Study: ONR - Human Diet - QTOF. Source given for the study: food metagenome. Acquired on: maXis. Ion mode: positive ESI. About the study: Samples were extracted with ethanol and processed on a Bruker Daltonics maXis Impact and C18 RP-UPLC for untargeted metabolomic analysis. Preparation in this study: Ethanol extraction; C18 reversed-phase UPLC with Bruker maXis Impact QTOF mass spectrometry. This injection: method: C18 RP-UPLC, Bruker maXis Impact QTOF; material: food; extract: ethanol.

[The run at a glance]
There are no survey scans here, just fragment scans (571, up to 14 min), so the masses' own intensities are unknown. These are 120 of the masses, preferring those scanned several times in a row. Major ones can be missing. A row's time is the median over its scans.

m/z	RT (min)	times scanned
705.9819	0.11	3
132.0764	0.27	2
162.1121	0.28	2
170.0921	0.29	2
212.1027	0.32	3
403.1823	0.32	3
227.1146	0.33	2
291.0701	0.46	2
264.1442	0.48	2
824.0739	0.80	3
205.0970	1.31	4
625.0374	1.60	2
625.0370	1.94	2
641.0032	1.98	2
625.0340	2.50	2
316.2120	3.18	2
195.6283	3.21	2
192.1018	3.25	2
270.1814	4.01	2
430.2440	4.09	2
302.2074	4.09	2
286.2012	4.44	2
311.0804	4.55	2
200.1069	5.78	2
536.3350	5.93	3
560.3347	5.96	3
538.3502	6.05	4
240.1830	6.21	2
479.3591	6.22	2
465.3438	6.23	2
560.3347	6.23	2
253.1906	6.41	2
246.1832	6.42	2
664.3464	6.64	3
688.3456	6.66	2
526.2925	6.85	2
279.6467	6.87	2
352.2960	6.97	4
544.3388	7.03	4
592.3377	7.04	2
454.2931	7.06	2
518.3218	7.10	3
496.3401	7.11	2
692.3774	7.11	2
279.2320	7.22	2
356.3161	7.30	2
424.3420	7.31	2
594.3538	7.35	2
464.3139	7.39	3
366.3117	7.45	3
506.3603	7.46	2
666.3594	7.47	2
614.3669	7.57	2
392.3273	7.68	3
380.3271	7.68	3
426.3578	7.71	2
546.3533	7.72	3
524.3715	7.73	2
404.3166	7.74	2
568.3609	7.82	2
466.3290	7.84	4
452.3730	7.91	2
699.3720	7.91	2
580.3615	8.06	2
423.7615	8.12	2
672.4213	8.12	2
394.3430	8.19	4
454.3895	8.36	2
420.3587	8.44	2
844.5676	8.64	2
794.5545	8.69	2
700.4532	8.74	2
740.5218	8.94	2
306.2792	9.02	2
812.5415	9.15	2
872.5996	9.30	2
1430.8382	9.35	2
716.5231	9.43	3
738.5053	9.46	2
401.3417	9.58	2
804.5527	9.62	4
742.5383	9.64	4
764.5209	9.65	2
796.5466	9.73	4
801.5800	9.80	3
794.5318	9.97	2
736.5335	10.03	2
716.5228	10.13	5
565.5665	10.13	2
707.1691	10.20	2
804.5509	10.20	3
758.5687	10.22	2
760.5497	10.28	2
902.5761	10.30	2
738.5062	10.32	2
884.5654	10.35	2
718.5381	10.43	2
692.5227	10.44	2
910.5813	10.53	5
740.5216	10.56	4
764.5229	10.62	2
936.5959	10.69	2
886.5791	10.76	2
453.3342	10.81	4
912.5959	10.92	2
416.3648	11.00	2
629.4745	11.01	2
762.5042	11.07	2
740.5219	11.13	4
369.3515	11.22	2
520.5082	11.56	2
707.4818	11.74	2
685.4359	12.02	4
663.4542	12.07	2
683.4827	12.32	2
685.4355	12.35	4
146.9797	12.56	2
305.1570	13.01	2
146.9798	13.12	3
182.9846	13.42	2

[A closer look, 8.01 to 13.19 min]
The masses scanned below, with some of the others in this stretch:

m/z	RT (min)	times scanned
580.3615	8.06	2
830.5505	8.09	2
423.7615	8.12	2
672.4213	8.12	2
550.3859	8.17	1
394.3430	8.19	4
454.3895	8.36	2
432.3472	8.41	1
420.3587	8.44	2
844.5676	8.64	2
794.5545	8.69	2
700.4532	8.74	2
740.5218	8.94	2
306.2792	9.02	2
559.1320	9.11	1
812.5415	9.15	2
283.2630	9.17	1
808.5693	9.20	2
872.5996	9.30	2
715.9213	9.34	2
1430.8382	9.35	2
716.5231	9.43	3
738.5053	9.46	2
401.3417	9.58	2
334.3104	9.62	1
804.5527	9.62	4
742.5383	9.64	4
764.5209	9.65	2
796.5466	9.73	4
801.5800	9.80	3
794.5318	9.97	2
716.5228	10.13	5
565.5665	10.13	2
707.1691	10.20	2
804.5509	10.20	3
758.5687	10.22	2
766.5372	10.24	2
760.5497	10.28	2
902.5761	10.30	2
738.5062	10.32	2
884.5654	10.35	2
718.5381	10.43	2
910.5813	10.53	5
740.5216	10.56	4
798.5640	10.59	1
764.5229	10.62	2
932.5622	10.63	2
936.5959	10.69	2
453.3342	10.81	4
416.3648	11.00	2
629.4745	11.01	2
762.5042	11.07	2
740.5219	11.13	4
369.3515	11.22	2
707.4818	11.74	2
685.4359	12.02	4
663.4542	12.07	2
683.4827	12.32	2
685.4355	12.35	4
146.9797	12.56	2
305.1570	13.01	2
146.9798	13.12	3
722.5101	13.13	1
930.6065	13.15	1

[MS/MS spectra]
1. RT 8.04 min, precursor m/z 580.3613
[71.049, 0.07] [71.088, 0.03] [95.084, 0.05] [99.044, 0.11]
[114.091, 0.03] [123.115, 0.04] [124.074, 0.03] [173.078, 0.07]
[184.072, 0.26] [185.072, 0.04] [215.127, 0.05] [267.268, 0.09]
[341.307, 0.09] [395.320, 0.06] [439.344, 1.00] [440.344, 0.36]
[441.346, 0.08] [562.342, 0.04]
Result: By mass alone: 99.044 C5H7O2+, 71.049 C4H7O+. Formula: undetermined. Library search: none.

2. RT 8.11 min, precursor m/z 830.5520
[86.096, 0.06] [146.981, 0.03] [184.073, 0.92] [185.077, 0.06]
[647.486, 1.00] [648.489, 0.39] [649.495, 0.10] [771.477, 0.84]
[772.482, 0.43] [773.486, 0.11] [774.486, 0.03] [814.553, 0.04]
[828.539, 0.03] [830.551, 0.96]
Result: Best ion formula, uncertain: C42H82NNaO11P+. (p = 0.81).
Peaks:
830.551 = C42H82NNaO11P+ (precursor)
771.477 = C39H73NaO11P+ (C3H9N lost)
86.096 = C5H12N+

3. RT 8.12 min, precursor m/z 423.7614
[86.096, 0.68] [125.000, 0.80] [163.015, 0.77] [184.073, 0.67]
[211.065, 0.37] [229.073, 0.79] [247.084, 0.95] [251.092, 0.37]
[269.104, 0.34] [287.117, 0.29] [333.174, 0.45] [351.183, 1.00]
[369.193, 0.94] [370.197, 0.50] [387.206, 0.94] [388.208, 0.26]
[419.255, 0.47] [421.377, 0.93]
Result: By mass alone: 86.096 C5H12N+. Formula: undetermined. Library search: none.

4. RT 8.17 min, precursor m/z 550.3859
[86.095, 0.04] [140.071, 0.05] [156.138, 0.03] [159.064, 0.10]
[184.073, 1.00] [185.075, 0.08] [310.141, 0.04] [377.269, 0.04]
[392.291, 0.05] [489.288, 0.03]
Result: Ion C28H57NO7P+, likely [M+H]+ of C28H56NO7P; structure open. (p = 0.91). Likely class: Glycerophospholipids.
Peaks:
392.291 = C20H43NO4P+ (C8H14O3 lost)
159.064 = C7H11O4+
86.095 = C5H12N+

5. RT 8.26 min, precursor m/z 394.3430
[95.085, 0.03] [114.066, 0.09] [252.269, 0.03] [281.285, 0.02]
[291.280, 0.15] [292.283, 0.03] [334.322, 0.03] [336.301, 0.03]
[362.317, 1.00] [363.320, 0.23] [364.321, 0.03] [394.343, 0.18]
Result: Losses from the precursor: CH4O to 362.317. Formula candidates: C23H44N3O2+, score 0.75. The first would be C23H43N3O2 as [M+H]+. Under C23H44N3O2+: assigned product ions: 362.317 C22H40N3O+, 291.280 C19H35N2+, 114.066 C4H8N3O+. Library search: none.

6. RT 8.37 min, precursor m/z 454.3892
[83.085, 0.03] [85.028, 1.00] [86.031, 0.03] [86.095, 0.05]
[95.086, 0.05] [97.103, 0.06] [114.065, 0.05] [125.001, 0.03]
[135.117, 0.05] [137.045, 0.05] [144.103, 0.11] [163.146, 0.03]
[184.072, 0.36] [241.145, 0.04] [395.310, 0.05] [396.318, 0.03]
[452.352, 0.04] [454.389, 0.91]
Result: By mass alone: 135.117 C10H15+, 85.028 C4H5O2+. Formula: undetermined. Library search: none.

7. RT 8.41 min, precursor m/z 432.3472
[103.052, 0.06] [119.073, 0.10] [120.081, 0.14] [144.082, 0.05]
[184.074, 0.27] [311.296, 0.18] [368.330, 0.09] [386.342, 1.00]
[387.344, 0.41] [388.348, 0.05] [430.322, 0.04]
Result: Ion C27H46NO3+, likely [M+H]+ of C27H45NO3; structure open. (p = 0.97).
Peaks:
386.342 = C26H44NO+ (CH2O2 lost)
368.330 = C26H42N+ (CH2O2 + H2O lost)
120.081 = C8H10N+

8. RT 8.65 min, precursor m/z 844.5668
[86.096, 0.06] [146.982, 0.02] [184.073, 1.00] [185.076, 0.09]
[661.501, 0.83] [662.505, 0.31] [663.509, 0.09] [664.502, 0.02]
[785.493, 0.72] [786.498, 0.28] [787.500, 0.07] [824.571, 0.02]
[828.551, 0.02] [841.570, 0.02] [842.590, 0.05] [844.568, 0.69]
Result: Losses from the precursor: C3H9N to 785.493. By mass alone: 86.096 C5H12N+. Formula: undetermined. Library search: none.

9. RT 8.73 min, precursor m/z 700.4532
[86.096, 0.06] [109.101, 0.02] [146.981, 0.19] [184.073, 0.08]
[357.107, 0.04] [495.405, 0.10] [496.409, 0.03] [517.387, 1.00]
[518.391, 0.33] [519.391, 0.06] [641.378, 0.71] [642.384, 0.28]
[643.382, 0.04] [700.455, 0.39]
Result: Ion C35H68NNaO9P+, likely [M+Na]+ of C35H68NO9P; structure open. (p = 0.96). Likely class: Glycerophospholipids.
Peaks:
641.378 = C32H59NaO9P+ (C3H9N lost)
357.107 = C14H23NaO7P+
146.981 = C2H5NaO4P+
86.096 = C5H12N+

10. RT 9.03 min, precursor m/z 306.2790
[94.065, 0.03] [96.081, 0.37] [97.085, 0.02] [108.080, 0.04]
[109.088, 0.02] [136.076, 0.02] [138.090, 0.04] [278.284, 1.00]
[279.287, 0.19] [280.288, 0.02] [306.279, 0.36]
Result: Ion C20H36NO+, likely [M+H]+ of C20H35NO; structure open. (p = 0.98).
Peaks:
306.279 = C20H36NO+ (precursor)
278.284 = C19H36N+ (CO lost)
138.090 = C8H12NO+ (C12H24 lost)
96.081 = C6H10N+

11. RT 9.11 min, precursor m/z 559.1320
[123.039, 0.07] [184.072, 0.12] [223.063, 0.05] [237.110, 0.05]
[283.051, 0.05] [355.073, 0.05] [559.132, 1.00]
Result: Likely siloxane background ion. A better scan would help confirm this. (p = 0.93)

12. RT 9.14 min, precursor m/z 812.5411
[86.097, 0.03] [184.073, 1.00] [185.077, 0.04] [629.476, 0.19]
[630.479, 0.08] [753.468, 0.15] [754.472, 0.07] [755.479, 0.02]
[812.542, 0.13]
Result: Best ion formula, uncertain: C42H80NNaO10P+. (p = 0.62). Likely class: Glycerophospholipids.
Peaks:
812.542 = C42H80NNaO10P+ (precursor)
753.468 = C39H71NaO10P+ (C3H9N lost)

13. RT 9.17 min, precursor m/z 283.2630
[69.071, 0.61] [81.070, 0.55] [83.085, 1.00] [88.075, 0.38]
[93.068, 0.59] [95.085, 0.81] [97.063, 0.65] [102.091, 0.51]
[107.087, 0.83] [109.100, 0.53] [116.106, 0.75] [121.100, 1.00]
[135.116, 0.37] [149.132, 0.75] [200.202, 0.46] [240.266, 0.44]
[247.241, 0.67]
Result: Ion C18H35O2+, likely [M+H]+ of C18H34O2; structure open. (p = 0.74).
Peaks:
247.241 = C18H31+ (2 H2O lost)
149.132 = C11H17+
135.116 = C10H15+
121.100 = C9H13+
109.100 = C8H13+ (C10H22O2 lost)
95.085 = C7H11+ (C11H24O2 lost)
83.085 = C6H11+
81.070 = C6H9+

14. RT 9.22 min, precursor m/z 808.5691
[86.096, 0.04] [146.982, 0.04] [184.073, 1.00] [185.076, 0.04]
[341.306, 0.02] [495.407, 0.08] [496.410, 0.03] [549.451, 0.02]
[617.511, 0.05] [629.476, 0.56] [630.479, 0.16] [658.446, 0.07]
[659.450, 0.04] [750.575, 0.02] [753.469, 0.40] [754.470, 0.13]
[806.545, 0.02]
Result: Ion C42H83NO11P+, likely [M+H]+ of C42H82NO11P; structure open. (p = 0.73). Likely class: Glycerophospholipids.
Peaks:
659.450 = C32H68O11P+ (C10H15N lost)
Ranked candidates:
CCCCCCCCCCCCCCCC(=O)OCC(COP(=O)([O-])OCC[N+](C)(C)C)OC(=O)CCCCCCCC1OOC(CCCCCCCC)O1 as [M+H]+ 0.45
CCCCCCCCCCCCCCCC(=O)OCC(COP(=O)(O)OCC[N+](C)(C)C)OC(=O)CCCCCCCC1OOOC1CCCCCCCC as [M]+ 0.03
none of these 0.52

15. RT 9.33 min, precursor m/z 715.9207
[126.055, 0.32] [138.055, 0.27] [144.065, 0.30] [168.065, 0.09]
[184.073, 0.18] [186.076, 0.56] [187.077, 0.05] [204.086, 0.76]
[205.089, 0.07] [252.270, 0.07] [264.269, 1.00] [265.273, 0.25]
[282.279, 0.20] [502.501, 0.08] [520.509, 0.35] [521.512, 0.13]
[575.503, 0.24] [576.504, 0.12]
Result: By mass alone: 144.065 C6H10NO3+, 138.055 C7H8NO2+, 126.055 C6H8NO2+. Formula: undetermined. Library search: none.

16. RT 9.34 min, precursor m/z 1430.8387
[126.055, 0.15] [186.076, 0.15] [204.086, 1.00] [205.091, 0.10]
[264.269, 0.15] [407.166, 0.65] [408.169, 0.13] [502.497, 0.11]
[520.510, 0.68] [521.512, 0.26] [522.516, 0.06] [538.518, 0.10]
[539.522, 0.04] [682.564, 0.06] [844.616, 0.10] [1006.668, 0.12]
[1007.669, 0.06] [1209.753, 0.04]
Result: Ion C68H124N3O28+, likely [M+H]+ of C68H123N3O28; structure open. (p = 0.98). Likely class: Sphingolipids.
Peaks:
1006.668 = C52H96NO17+
502.497 = C34H64NO+
407.166 = C16H27N2O10+
204.086 = C8H14NO5+
186.076 = C8H12NO4+
126.055 = C6H8NO2+
Ranked candidates for C68H123N3O28 [M+H]+:
Forssman d18:1/16:0, CCCCCCCCCCCCCC=CC(O)C(COC1OC(CO)C(OC2OC(CO)C(OC3OC(CO)C(O)C(OC4OC(CO)C(O)C(OC5OC(CO)C(O)C(O)C5NC(C)=O)C4NC(C)=O)C3O)C(O)C2O)C(O)C1O)NC(=O)CCCCCCCCCCCCCCC 0.19
i-Forssman d18:1/16:0, CCCCCCCCCCCCCC=CC(O)C(COC1OC(CO)C(OC2OC(CO)C(O)C(OC3OC(CO)C(O)C(OC4OC(CO)C(O)C(OC5OC(CO)C(O)C(O)C5NC(C)=O)C4NC(C)=O)C3O)C2O)C(O)C1O)NC(=O)CCCCCCCCCCCCCCC 0.17
CCCCCCCCCCCCCC=CC(O)C(COC1OC(CO)C(OC2OC(CO)C(OC3OC(CO)C(O)C(OC4OC(COC5OC(CO)C(O)C(O)C5NC(C)=O)C(O)C(O)C4NC(C)=O)C3O)C(O)C2O)C(O)C1O)NC(=O)CCCCCCCCCCCCCCC 0.04
none of these 0.60

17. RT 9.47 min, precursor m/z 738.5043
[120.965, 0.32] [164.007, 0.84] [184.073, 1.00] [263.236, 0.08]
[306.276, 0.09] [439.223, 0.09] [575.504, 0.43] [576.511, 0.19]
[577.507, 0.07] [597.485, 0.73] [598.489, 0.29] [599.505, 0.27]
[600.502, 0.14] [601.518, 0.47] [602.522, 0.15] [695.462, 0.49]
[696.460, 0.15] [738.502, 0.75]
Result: Ion formula C39H74NNaO8P+; adduct and structure open. (p = 0.98). Likely class: Glycerophospholipids.
Peaks:
738.502 = C39H74NNaO8P+ (precursor)
695.462 = C37H69NaO8P+ (C2H5N lost)
306.276 = C18H37NNaO+
263.236 = C18H31O+
164.007 = C2H8NNaO4P+

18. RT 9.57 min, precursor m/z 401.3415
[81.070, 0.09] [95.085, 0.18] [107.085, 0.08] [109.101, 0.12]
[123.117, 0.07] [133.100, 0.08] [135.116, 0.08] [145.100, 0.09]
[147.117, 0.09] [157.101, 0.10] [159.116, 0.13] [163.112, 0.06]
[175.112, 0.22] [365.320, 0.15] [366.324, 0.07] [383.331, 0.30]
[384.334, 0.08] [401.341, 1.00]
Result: Ion C27H45O2+, likely [M+H]+ of C27H44O2; structure open. (p = 0.88). Likely class: Steroids and steroid derivatives.
Peaks:
401.341 = C27H45O2+ (precursor)
383.331 = C27H43O+ (H2O lost)
365.320 = C27H41+ (2 H2O lost)
175.112 = C12H15O+
163.112 = C11H15O+
159.116 = C12H15+
157.101 = C12H13+
147.117 = C11H15+
145.100 = C11H13+
135.116 = C10H15+
133.100 = C10H13+
123.117 = C9H15+
109.101 = C8H13+
107.085 = C8H11+
95.085 = C7H11+
81.070 = C6H9+
Ranked candidates for C27H44O2 [M+H]+:
CC(C)CCCC(C)C1CCC2C3CC(O)C4=CC(=O)CCC4(C)C3CCC12C 0.15
CC(C)CCCC(C)C1CCC2C3CCC45OC4C(=O)CCC5(C)C3CCC12C 0.08
CC(C)CCCC(C)C1CCC2C3C(O)CC4=CCC(=O)CC4(C)C3CCC12C 0.07
none of these 0.70

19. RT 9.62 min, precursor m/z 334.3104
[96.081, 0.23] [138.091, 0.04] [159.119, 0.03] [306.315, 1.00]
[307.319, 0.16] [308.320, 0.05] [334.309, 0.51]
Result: Ion formula C22H40NO+; adduct and structure open. (p = 1.00).
Peaks:
334.309 = C22H40NO+ (precursor)
306.315 = C21H40N+ (CO lost)
138.091 = C8H12NO+ (C14H28 lost)
96.081 = C6H10N+

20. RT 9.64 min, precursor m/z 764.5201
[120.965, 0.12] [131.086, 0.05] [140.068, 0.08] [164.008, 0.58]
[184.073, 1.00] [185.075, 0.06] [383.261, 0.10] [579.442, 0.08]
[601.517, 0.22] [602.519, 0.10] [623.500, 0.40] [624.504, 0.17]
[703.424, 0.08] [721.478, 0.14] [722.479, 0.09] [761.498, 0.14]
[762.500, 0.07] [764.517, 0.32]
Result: Ion formula C41H76NNaO8P+; adduct and structure open. (p = 0.98). Likely class: Glycerophospholipids.
Peaks:
764.517 = C41H76NNaO8P+ (precursor)
721.478 = C39H71NaO8P+ (C2H5N lost)
623.500 = C39H68NaO4+ (C2H8NO4P lost)
579.442 = C38H59O4+
164.008 = C2H8NNaO4P+
140.068 = C5H11NNaO2+
131.086 = C10H11+

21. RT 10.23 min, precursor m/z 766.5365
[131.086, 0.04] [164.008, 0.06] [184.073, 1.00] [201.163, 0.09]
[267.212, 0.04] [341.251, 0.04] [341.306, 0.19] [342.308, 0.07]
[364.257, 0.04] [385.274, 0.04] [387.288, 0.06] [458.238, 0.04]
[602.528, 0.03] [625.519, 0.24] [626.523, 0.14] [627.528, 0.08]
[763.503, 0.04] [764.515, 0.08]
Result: Ion formula C43H77NO8P+; adduct and structure open. (p = 0.99). Likely class: Glycerophospholipids.
Peaks:
625.519 = C41H69O4+ (C2H8NO4P lost)
387.288 = C25H39O3+
201.163 = C15H21+

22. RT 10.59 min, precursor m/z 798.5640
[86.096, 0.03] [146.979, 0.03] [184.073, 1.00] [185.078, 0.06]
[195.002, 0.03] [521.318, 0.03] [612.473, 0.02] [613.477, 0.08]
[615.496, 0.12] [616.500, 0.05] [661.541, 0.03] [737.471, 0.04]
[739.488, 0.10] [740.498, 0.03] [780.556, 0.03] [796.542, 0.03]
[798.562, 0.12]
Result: Best ion formula, uncertain: C44H81NO9P+. The call may need more than this one scan. (p = 0.52).
Peaks:
798.562 = C44H81NO9P+ (precursor)
739.488 = C41H72O9P+ (C3H9N lost)
615.496 = C39H67O5+ (C5H14NO4P lost)
613.477 = C32H70O8P+ (C12H11NO lost)

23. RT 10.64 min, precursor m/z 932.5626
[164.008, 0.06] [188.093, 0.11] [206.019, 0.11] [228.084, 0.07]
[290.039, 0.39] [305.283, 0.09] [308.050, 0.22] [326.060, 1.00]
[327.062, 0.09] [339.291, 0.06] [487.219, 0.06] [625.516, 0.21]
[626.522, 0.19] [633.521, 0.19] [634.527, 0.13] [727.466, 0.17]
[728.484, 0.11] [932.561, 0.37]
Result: [M+Na]+ of C49H84NO12P; a weak lead is CCC=CCC=CCC=CCC=CCC=CCC=CCCC(=O)OC(COC=CCCCCCCCCCCCCCC)COP(=O)(O)OCCNCC1(O)OCC(O)C(O)C1O or something close to it. Another ion of the same compound would help confirm this. (p = 0.53).
Peaks:
932.561 = C49H84NNaO12P+ (precursor)
634.527 = C37H74NNaO3P+
626.522 = C35H74NNaO4P+
308.050 = C8H16NNaO8P+
305.283 = C21H37O+
290.039 = C8H14NNaO7P+
228.084 = C8H15NNaO5+
206.019 = C4H10NNaO5P+
164.008 = C2H8NNaO4P+

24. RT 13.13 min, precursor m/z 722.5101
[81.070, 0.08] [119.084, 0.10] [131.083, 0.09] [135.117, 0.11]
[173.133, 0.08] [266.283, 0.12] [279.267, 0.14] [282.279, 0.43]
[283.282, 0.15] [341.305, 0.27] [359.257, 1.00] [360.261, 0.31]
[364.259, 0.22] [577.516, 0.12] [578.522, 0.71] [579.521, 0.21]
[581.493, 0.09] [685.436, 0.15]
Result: Best ion formula, uncertain: C41H73NO7P+. (p = 0.76). Likely class: Glycerophospholipids.
Peaks:
581.493 = C39H65O3+ (C2H8NO4P lost)
577.516 = C37H69O4+ (C4H4NO3P lost)
364.259 = C18H39NO4P+
359.257 = C23H35O3+
341.305 = C21H41O3+
282.279 = C18H36NO+
279.267 = C19H35O+
266.283 = C18H36N+
135.117 = C10H15+
81.070 = C6H9+

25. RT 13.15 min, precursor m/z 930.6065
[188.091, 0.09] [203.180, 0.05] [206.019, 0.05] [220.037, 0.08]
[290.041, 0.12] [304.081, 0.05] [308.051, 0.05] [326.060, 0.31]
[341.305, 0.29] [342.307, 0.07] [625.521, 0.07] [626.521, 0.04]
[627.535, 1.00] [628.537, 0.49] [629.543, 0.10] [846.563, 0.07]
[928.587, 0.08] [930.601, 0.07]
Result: Ion formula C49H89NO13P+; adduct and structure open. (p = 1.00). Likely class: Glycerophospholipids.
Peaks:
930.601 = C49H89NO13P+ (precursor)
846.563 = C48H81NO9P+
627.535 = C41H71O4+
341.305 = C21H41O3+
304.081 = C15H14NO6+
290.041 = C14H10O7+•
220.037 = C7H11NO5P+
188.091 = C8H14NO4+

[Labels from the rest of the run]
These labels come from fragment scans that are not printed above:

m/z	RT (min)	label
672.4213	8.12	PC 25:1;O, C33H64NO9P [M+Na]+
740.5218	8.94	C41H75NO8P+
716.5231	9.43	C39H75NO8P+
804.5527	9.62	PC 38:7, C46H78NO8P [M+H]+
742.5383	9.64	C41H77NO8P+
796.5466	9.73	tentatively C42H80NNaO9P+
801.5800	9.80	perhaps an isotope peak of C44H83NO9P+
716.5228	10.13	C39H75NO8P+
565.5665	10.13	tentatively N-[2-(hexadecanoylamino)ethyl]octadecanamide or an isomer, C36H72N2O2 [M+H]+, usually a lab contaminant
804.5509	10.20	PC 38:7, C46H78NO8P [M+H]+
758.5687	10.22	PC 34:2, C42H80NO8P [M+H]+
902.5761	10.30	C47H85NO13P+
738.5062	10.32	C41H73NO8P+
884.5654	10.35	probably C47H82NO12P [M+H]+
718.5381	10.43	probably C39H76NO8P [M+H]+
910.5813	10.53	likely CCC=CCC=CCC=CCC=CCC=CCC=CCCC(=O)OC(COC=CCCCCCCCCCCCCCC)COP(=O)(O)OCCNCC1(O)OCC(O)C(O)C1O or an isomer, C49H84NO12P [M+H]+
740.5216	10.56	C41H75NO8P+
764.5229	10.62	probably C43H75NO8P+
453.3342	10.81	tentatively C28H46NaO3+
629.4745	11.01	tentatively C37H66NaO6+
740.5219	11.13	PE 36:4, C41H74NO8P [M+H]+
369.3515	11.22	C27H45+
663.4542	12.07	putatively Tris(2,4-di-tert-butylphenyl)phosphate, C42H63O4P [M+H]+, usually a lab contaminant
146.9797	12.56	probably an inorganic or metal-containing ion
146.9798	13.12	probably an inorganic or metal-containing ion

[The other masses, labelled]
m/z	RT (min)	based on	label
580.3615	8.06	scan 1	not assigned
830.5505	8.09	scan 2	tentatively C42H82NNaO11P+
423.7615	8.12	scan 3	not assigned
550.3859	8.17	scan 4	probably C28H56NO7P [M+H]+
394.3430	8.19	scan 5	not assigned
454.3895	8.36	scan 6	not assigned
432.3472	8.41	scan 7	probably C27H45NO3 [M+H]+
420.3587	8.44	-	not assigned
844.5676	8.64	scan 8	not assigned
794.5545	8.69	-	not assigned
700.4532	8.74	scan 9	probably C35H68NO9P [M+Na]+
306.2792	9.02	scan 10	probably C20H35NO [M+H]+
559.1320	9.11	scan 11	probably a siloxane background ion
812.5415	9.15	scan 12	tentatively C42H80NNaO10P+
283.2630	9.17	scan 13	probably C18H34O2 [M+H]+
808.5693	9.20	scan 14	probably C42H82NO11P [M+H]+
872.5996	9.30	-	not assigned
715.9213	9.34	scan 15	not assigned
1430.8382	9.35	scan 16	probably C68H123N3O28 [M+H]+
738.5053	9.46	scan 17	C39H74NNaO8P+
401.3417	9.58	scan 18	probably C27H44O2 [M+H]+
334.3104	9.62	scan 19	C22H40NO+
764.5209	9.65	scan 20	C41H76NNaO8P+
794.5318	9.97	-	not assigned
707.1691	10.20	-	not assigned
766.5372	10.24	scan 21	C43H77NO8P+
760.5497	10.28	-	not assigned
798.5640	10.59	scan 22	tentatively C44H81NO9P+
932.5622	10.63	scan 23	tentatively CCC=CCC=CCC=CCC=CCC=CCC=CCCC(=O)OC(COC=CCCCCCCCCCCCCCC)COP(=O)(O)OCCNCC1(O)OCC(O)C(O)C1O or an isomer, C49H84NO12P [M+Na]+
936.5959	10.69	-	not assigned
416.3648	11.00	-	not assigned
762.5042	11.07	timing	probably [M+Na]+ of the molecule that gives 740.5219 (PE 36:4)
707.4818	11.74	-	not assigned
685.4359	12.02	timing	probably [M+Na]+ of the molecule that gives 663.4542 (putatively Tris(2,4-di-tert-butylphenyl)phosphate), usually a lab contaminant
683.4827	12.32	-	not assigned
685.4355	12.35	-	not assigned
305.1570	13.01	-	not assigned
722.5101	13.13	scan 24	tentatively C41H73NO7P+
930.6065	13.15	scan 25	C49H89NO13P+

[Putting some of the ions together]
- At 11.13 min, 2 masses probably come from one molecule, PE 36:4 (C41H74NO8P): 740.5219 [M+H]+ and 762.5042 [M+Na]+.
- At 12.07 min, 2 masses probably come from one molecule, putatively Tris(2,4-di-tert-butylphenyl)phosphate (C42H63O4P), usually a lab contaminant: 663.4542 [M+H]+ and 685.4359 [M+Na]+.